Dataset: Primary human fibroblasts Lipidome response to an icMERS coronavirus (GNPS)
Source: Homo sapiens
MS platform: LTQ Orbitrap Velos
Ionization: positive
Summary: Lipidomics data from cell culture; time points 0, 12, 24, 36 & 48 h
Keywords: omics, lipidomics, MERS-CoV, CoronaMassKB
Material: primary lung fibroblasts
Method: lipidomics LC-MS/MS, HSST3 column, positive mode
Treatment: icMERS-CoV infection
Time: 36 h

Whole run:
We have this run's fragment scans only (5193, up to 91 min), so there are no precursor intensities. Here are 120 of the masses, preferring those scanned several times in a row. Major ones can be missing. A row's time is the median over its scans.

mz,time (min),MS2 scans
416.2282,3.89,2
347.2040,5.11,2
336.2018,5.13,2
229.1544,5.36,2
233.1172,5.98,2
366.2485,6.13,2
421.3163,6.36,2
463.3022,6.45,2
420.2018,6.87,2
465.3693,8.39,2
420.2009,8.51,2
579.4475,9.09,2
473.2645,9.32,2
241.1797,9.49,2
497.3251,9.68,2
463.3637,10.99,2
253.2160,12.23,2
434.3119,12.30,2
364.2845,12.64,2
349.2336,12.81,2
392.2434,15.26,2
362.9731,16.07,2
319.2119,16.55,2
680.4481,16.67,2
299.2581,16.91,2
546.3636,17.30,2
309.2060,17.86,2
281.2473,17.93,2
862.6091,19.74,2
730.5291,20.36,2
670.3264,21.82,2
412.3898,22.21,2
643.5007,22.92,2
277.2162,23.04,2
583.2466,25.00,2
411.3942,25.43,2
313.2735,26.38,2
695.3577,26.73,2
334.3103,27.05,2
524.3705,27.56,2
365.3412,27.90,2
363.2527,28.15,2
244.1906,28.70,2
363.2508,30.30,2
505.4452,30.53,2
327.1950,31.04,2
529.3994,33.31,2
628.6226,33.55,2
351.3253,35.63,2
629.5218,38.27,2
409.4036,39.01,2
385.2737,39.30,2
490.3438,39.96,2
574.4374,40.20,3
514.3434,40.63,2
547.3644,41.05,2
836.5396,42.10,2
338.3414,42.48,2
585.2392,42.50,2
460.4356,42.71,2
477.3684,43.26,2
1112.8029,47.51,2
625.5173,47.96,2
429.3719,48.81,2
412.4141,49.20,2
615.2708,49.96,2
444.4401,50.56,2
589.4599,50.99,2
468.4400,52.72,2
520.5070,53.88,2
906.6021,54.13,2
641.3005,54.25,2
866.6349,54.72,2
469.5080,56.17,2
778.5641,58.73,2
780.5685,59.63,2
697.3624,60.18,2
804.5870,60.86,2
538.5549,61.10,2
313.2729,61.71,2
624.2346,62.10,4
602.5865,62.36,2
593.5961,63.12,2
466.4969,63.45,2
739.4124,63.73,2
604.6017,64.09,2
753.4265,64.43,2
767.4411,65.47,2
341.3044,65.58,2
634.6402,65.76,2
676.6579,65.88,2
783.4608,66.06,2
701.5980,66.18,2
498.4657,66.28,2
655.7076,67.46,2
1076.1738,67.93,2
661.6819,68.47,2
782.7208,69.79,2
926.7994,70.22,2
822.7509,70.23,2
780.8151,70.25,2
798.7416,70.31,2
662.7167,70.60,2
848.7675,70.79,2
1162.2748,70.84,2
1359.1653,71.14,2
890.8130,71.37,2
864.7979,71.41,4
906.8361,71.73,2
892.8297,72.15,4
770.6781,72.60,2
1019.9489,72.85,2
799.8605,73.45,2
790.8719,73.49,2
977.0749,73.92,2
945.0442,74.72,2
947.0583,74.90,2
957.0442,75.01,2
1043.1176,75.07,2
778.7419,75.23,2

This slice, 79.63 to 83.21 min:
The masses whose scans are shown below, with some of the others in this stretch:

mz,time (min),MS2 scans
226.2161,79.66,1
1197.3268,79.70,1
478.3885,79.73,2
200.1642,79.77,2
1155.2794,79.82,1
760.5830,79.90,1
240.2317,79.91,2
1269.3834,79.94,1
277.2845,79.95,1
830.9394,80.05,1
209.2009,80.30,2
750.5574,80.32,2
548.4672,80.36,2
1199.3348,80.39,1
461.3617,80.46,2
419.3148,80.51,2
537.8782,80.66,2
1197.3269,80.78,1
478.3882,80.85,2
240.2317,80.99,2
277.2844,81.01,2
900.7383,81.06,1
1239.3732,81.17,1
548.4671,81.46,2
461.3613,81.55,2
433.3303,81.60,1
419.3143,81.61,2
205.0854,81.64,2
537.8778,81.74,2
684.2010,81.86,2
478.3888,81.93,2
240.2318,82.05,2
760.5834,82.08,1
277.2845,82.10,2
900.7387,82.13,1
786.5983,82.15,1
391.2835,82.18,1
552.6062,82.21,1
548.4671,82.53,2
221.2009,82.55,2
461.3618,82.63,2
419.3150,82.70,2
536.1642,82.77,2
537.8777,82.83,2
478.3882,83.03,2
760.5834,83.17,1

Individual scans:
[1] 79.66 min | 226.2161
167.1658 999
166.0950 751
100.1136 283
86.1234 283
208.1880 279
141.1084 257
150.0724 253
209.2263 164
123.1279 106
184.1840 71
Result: Tentative composition C14H28NO+. Some main peaks are unassigned, so the spectrum may be mixed.

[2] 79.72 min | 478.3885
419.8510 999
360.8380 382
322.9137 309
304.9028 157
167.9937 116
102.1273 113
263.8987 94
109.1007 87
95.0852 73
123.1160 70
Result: Small ions: 109.1007 C8H13+, 102.1273 C6H16N+, 95.0852 C7H11+.

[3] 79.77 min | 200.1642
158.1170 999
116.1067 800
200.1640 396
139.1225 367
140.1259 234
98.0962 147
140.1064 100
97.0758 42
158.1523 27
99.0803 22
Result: Mass differences fit C3H6 to 158.1170. Likely formula C11H21NO2 ([M+H]+, ion C11H22NO2+). (p = 0.74)

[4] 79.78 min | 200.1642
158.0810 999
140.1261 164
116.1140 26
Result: The ion is C11H22NO2+. Some main peaks are unassigned, so the spectrum may be mixed.

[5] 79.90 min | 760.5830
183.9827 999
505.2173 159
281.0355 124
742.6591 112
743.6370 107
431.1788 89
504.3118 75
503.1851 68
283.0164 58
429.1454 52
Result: Tentative composition C42H83NO8P+. A better scan would help confirm this. Some main peaks are unassigned, so the spectrum may be mixed.

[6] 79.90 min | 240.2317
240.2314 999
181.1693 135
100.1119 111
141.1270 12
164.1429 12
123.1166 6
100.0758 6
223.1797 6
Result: Assigned ions: 141.1270 C9H17O+, 123.1166 C9H15+, 100.1119 C6H14N+. Tentative composition C15H30NO+.

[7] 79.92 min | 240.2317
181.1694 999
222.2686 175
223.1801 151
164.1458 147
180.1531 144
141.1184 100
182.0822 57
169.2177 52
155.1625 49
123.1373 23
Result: Tentative composition C15H30NO+. A better scan would help confirm this. Some main peaks are unassigned, so the spectrum may be mixed.

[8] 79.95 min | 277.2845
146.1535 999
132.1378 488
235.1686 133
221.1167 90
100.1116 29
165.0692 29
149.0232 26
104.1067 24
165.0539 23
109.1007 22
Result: Small ions: 146.1535 C8H20NO+, 132.1378 C7H18NO+.

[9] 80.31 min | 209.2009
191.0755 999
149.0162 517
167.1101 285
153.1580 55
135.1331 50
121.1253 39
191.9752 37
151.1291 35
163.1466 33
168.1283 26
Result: The ion is C13H25N2+. A better scan would help confirm this. Some main peaks are unassigned, so the spectrum may be mixed.

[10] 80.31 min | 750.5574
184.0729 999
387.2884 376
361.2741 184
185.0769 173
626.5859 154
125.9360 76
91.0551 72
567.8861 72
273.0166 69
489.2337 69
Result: Small ions: 91.0551 C7H7+.

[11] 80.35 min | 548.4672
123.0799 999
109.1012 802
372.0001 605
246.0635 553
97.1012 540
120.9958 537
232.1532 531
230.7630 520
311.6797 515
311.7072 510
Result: Tentative composition C34H62NO4+. A better scan would help confirm this.

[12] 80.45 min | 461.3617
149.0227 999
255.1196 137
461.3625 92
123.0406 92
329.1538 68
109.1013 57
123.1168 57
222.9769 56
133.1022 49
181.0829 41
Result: Likely formula C29H48O4 ([M+H]+, ion C29H49O4+). (p = 0.87). Likely class: Benzene and substituted derivatives. A better scan would help confirm this.
Structure candidates for C29H48O4 [M+H]+, most likely first: 1-O-decyl 2-O-undecyl benzene-1,2-dicarboxylate, CCCCCCCCCCCOC(=O)c1ccccc1C(=O)OCCCCCCCCCC (19%); 2-henicosoxycarbonylbenzoic acid, CCCCCCCCCCCCCCCCCCCCCOC(=O)c1ccccc1C(=O)O (9%); other (72%)

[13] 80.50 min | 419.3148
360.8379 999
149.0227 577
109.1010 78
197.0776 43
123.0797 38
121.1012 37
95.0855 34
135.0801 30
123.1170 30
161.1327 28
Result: Assigned ions: 149.0227 C8H5O3+, 109.1010 C8H13+. Likely formula C26H42O4 ([M+H]+, ion C26H43O4+). Some main peaks are unassigned, so the spectrum may be mixed.

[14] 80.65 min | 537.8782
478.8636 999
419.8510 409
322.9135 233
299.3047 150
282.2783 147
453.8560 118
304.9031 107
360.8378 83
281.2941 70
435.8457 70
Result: Likely inorganic or metal-containing ion. (p = 0.80)

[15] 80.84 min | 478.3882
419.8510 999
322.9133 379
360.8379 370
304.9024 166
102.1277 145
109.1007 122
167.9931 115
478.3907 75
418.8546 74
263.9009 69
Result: Small ions: 109.1007 C8H13+, 102.1277 C6H16N+.

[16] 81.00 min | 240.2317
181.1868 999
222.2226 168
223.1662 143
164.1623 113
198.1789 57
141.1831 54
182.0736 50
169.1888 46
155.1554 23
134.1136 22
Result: Tentative composition C15H30NO+. Some main peaks are unassigned, so the spectrum may be mixed.

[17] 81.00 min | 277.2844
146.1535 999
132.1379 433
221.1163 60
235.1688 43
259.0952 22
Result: Small ions: 146.1535 C8H20NO+, 132.1379 C7H18NO+.

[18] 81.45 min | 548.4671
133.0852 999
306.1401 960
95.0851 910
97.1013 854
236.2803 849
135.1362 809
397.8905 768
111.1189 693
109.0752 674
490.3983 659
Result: Tentative composition C34H62NO4+.

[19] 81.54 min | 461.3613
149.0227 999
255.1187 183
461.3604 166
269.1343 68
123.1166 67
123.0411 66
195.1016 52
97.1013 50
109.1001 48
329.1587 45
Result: Tentative composition C29H49O4+. A better scan would help confirm this. (p = 0.79).
Structure candidates for C29H48O4 [M+H]+, most likely first: 1-O-decyl 2-O-undecyl benzene-1,2-dicarboxylate, CCCCCCCCCCCOC(=O)c1ccccc1C(=O)OCCCCCCCCCC (14%); 1-O-decyl 2-O-(9-methyldecyl) benzene-1,2-dicarboxylate, CCCCCCCCCCOC(=O)c1ccccc1C(=O)OCCCCCCCCC(C)C (5%); 2-O-heptan-2-yl 1-O-tetradecyl benzene-1,2-dicarboxylate, CCCCCCCCCCCCCCOC(=O)c1ccccc1C(=O)OC(C)CCCCC (5%); 1-O-hexadecyl 2-O-(3-methylbutyl) benzene-1,2-dicarboxylate, CCCCCCCCCCCCCCCCOC(=O)c1ccccc1C(=O)OCCC(C)C (4%); CCCCCCCCCCCCCOC(=O)c1ccccc1C(=O)OC(C)CCCC(C)C (3%); other (69%)

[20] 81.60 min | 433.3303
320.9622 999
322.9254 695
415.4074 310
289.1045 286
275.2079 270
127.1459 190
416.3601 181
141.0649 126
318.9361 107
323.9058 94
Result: Tentative composition C27H45O4+. The call may need more than this one scan. Some main peaks are unassigned, so the spectrum may be mixed.

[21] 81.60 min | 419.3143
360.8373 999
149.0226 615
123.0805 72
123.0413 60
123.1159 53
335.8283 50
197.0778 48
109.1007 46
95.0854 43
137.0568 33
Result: Likely formula C26H42O4 ([M+H]+, ion C26H43O4+). Some main peaks are unassigned, so the spectrum may be mixed.

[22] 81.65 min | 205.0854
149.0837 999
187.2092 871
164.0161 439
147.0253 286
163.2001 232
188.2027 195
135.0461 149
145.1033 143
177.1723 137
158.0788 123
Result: The ion is C12H13O3+. A better scan would help confirm this. Some main peaks are unassigned, so the spectrum may be mixed.

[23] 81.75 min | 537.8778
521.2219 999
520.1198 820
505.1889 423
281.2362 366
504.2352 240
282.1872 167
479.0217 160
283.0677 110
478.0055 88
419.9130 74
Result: Likely inorganic or metal-containing ion. A better scan would help confirm this. (p = 0.78)

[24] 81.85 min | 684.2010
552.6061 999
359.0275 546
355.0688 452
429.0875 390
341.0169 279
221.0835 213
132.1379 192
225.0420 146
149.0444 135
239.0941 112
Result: Likely siloxane background ion. (p = 0.95)

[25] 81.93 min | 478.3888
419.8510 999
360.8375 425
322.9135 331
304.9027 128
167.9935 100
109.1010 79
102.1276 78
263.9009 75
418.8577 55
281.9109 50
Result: Tentative composition C29H52NO4+. A better scan would help confirm this. Some main peaks are unassigned, so the spectrum may be mixed.

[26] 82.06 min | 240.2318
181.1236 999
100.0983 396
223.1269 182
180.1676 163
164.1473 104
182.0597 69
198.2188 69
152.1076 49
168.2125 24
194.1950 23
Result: Tentative composition C15H30NO+. Some main peaks are unassigned, so the spectrum may be mixed.

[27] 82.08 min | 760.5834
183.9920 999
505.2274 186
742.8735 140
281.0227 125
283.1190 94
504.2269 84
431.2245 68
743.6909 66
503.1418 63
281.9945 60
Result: The ion is C42H83NO8P+. (p = 0.91)

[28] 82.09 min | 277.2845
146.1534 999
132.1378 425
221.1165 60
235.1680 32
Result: Small ions: 146.1534 C8H20NO+, 132.1378 C7H18NO+.

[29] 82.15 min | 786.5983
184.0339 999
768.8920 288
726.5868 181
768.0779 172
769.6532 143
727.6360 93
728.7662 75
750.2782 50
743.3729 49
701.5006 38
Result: Tentative composition C44H85NO8P+.

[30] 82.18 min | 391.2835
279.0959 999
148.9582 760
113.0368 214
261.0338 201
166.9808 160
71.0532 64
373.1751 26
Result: Tentative composition C24H39O4+. Some main peaks are unassigned, so the spectrum may be mixed.

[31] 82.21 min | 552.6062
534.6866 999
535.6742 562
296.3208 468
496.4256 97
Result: Tentative composition C37H78NO+.

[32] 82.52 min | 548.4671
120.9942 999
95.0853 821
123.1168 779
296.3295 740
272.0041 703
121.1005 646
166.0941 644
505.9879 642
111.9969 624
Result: Tentative composition C34H62NO4+.

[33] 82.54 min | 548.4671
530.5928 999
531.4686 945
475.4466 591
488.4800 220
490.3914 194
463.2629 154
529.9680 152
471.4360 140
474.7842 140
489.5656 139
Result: Tentative composition C34H62NO4+.

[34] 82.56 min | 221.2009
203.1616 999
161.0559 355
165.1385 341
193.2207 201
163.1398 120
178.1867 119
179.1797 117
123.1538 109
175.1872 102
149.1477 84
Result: Mass differences fit C4H8 to 165.1385. Small ions: 165.1385 C10H17N2+.

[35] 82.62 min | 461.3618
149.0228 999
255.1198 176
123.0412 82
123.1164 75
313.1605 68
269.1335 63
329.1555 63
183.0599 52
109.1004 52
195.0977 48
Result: Likely formula C29H48O4 ([M+H]+, ion C29H49O4+). (p = 0.77). Likely class: Benzene and substituted derivatives. A better scan would help confirm this.
Structure candidates for C29H48O4 [M+H]+, most likely first: 1-O-decyl 2-O-undecyl benzene-1,2-dicarboxylate, CCCCCCCCCCCOC(=O)c1ccccc1C(=O)OCCCCCCCCCC (16%); 2-henicosoxycarbonylbenzoic acid, CCCCCCCCCCCCCCCCCCCCCOC(=O)c1ccccc1C(=O)O (6%); 1-O-decyl 2-O-(9-methyldecyl) benzene-1,2-dicarboxylate, CCCCCCCCCCOC(=O)c1ccccc1C(=O)OCCCCCCCCC(C)C (3%); other (75%)

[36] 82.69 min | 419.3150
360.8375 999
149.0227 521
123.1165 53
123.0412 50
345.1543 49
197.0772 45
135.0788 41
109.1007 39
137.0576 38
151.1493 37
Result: Tentative composition C26H43O4+. A better scan would help confirm this. Some main peaks are unassigned, so the spectrum may be mixed.

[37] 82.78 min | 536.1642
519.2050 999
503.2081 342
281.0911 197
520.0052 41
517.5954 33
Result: Likely siloxane background ion. A better scan would help confirm this. (p = 0.93)

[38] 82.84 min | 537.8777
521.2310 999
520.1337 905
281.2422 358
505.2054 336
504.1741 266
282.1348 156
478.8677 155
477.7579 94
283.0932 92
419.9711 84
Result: Likely inorganic or metal-containing ion. A better scan would help confirm this. (p = 0.78)

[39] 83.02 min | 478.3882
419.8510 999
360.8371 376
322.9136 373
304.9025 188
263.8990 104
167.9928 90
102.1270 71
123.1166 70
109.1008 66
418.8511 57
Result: Tentative composition C29H52NO4+. A better scan would help confirm this. Some main peaks are unassigned, so the spectrum may be mixed.

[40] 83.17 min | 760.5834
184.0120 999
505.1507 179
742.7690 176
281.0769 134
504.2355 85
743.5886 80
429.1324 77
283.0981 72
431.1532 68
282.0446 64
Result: The ion is C42H83NO8P+. (p = 0.97) Likely class: Glycerophospholipids.

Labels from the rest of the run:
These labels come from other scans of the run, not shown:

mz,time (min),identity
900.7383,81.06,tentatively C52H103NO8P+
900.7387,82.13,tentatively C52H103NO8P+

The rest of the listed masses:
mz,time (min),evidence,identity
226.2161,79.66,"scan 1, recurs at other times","tentatively C14H28NO+ (the spectrum may be mixed) (perhaps background, or a peak's tail)"
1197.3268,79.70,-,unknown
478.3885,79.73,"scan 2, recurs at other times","unknown (perhaps background, or a peak's tail)"
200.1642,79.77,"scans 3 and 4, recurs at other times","probably C11H21NO2 [M+H]+ (perhaps background, or a peak's tail)"
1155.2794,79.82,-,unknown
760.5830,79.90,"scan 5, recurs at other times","tentatively C42H83NO8P+ (the spectrum may be mixed) (perhaps background, or a peak's tail)"
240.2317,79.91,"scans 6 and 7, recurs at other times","tentatively C15H30NO+ (perhaps background, or a peak's tail)"
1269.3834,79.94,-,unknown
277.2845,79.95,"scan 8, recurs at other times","unknown (perhaps background, or a peak's tail)"
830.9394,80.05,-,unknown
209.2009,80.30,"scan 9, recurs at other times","probably C13H25N2+ (the spectrum may be mixed) (perhaps background, or a peak's tail)"
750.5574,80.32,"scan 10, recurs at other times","unknown (perhaps background, or a peak's tail)"
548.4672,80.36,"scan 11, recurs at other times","tentatively C34H62NO4+ (perhaps background, or a peak's tail)"
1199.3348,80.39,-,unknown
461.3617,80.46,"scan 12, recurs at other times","probably C29H48O4 [M+H]+ (perhaps background, or a peak's tail)"
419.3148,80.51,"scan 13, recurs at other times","probably C26H42O4 [M+H]+ (the spectrum may be mixed) (perhaps background, or a peak's tail)"
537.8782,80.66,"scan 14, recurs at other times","probably an inorganic or metal-containing ion (perhaps background, or a peak's tail)"
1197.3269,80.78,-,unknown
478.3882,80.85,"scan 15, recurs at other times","unknown (perhaps background, or a peak's tail)"
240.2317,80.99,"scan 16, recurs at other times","tentatively C15H30NO+ (the spectrum may be mixed) (perhaps background, or a peak's tail)"
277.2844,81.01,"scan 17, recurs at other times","unknown (perhaps background, or a peak's tail)"
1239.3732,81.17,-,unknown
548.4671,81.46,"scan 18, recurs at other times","tentatively C34H62NO4+ (perhaps background, or a peak's tail)"
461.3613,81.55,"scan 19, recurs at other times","tentatively C29H49O4+ (perhaps background, or a peak's tail)"
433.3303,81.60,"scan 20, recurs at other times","tentatively C27H45O4+ (the spectrum may be mixed) (perhaps background, or a peak's tail)"
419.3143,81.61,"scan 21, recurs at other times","probably C26H42O4 [M+H]+ (the spectrum may be mixed) (perhaps background, or a peak's tail)"
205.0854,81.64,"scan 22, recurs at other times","probably C12H13O3+ (the spectrum may be mixed) (perhaps background, or a peak's tail)"
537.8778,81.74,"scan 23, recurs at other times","probably an inorganic or metal-containing ion (perhaps background, or a peak's tail)"
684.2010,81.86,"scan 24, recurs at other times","probably a siloxane background ion (perhaps background, or a peak's tail)"
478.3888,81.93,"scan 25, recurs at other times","tentatively C29H52NO4+ (the spectrum may be mixed) (perhaps background, or a peak's tail)"
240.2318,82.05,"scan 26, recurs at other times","tentatively C15H30NO+ (the spectrum may be mixed) (perhaps background, or a peak's tail)"
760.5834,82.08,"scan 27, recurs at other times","C42H83NO8P+ (perhaps background, or a peak's tail)"
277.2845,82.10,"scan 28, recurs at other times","unknown (perhaps background, or a peak's tail)"
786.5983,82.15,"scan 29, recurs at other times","tentatively C44H85NO8P+ (perhaps background, or a peak's tail)"
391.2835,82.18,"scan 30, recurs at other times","tentatively C24H39O4+ (the spectrum may be mixed) (perhaps background, or a peak's tail)"
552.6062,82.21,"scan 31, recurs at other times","tentatively C37H78NO+ (perhaps background, or a peak's tail)"
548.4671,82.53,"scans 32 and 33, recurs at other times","tentatively C34H62NO4+ (perhaps background, or a peak's tail)"
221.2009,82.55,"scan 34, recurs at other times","unknown (perhaps background, or a peak's tail)"
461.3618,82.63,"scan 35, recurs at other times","probably C29H48O4 [M+H]+ (perhaps background, or a peak's tail)"
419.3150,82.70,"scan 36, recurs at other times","tentatively C26H43O4+ (the spectrum may be mixed) (perhaps background, or a peak's tail)"
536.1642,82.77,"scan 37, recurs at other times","probably a siloxane background ion (perhaps background, or a peak's tail)"
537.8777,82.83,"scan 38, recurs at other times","probably an inorganic or metal-containing ion (perhaps background, or a peak's tail)"
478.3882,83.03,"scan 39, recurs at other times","tentatively C29H52NO4+ (the spectrum may be mixed) (perhaps background, or a peak's tail)"
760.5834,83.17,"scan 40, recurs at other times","C42H83NO8P+ (perhaps background, or a peak's tail)"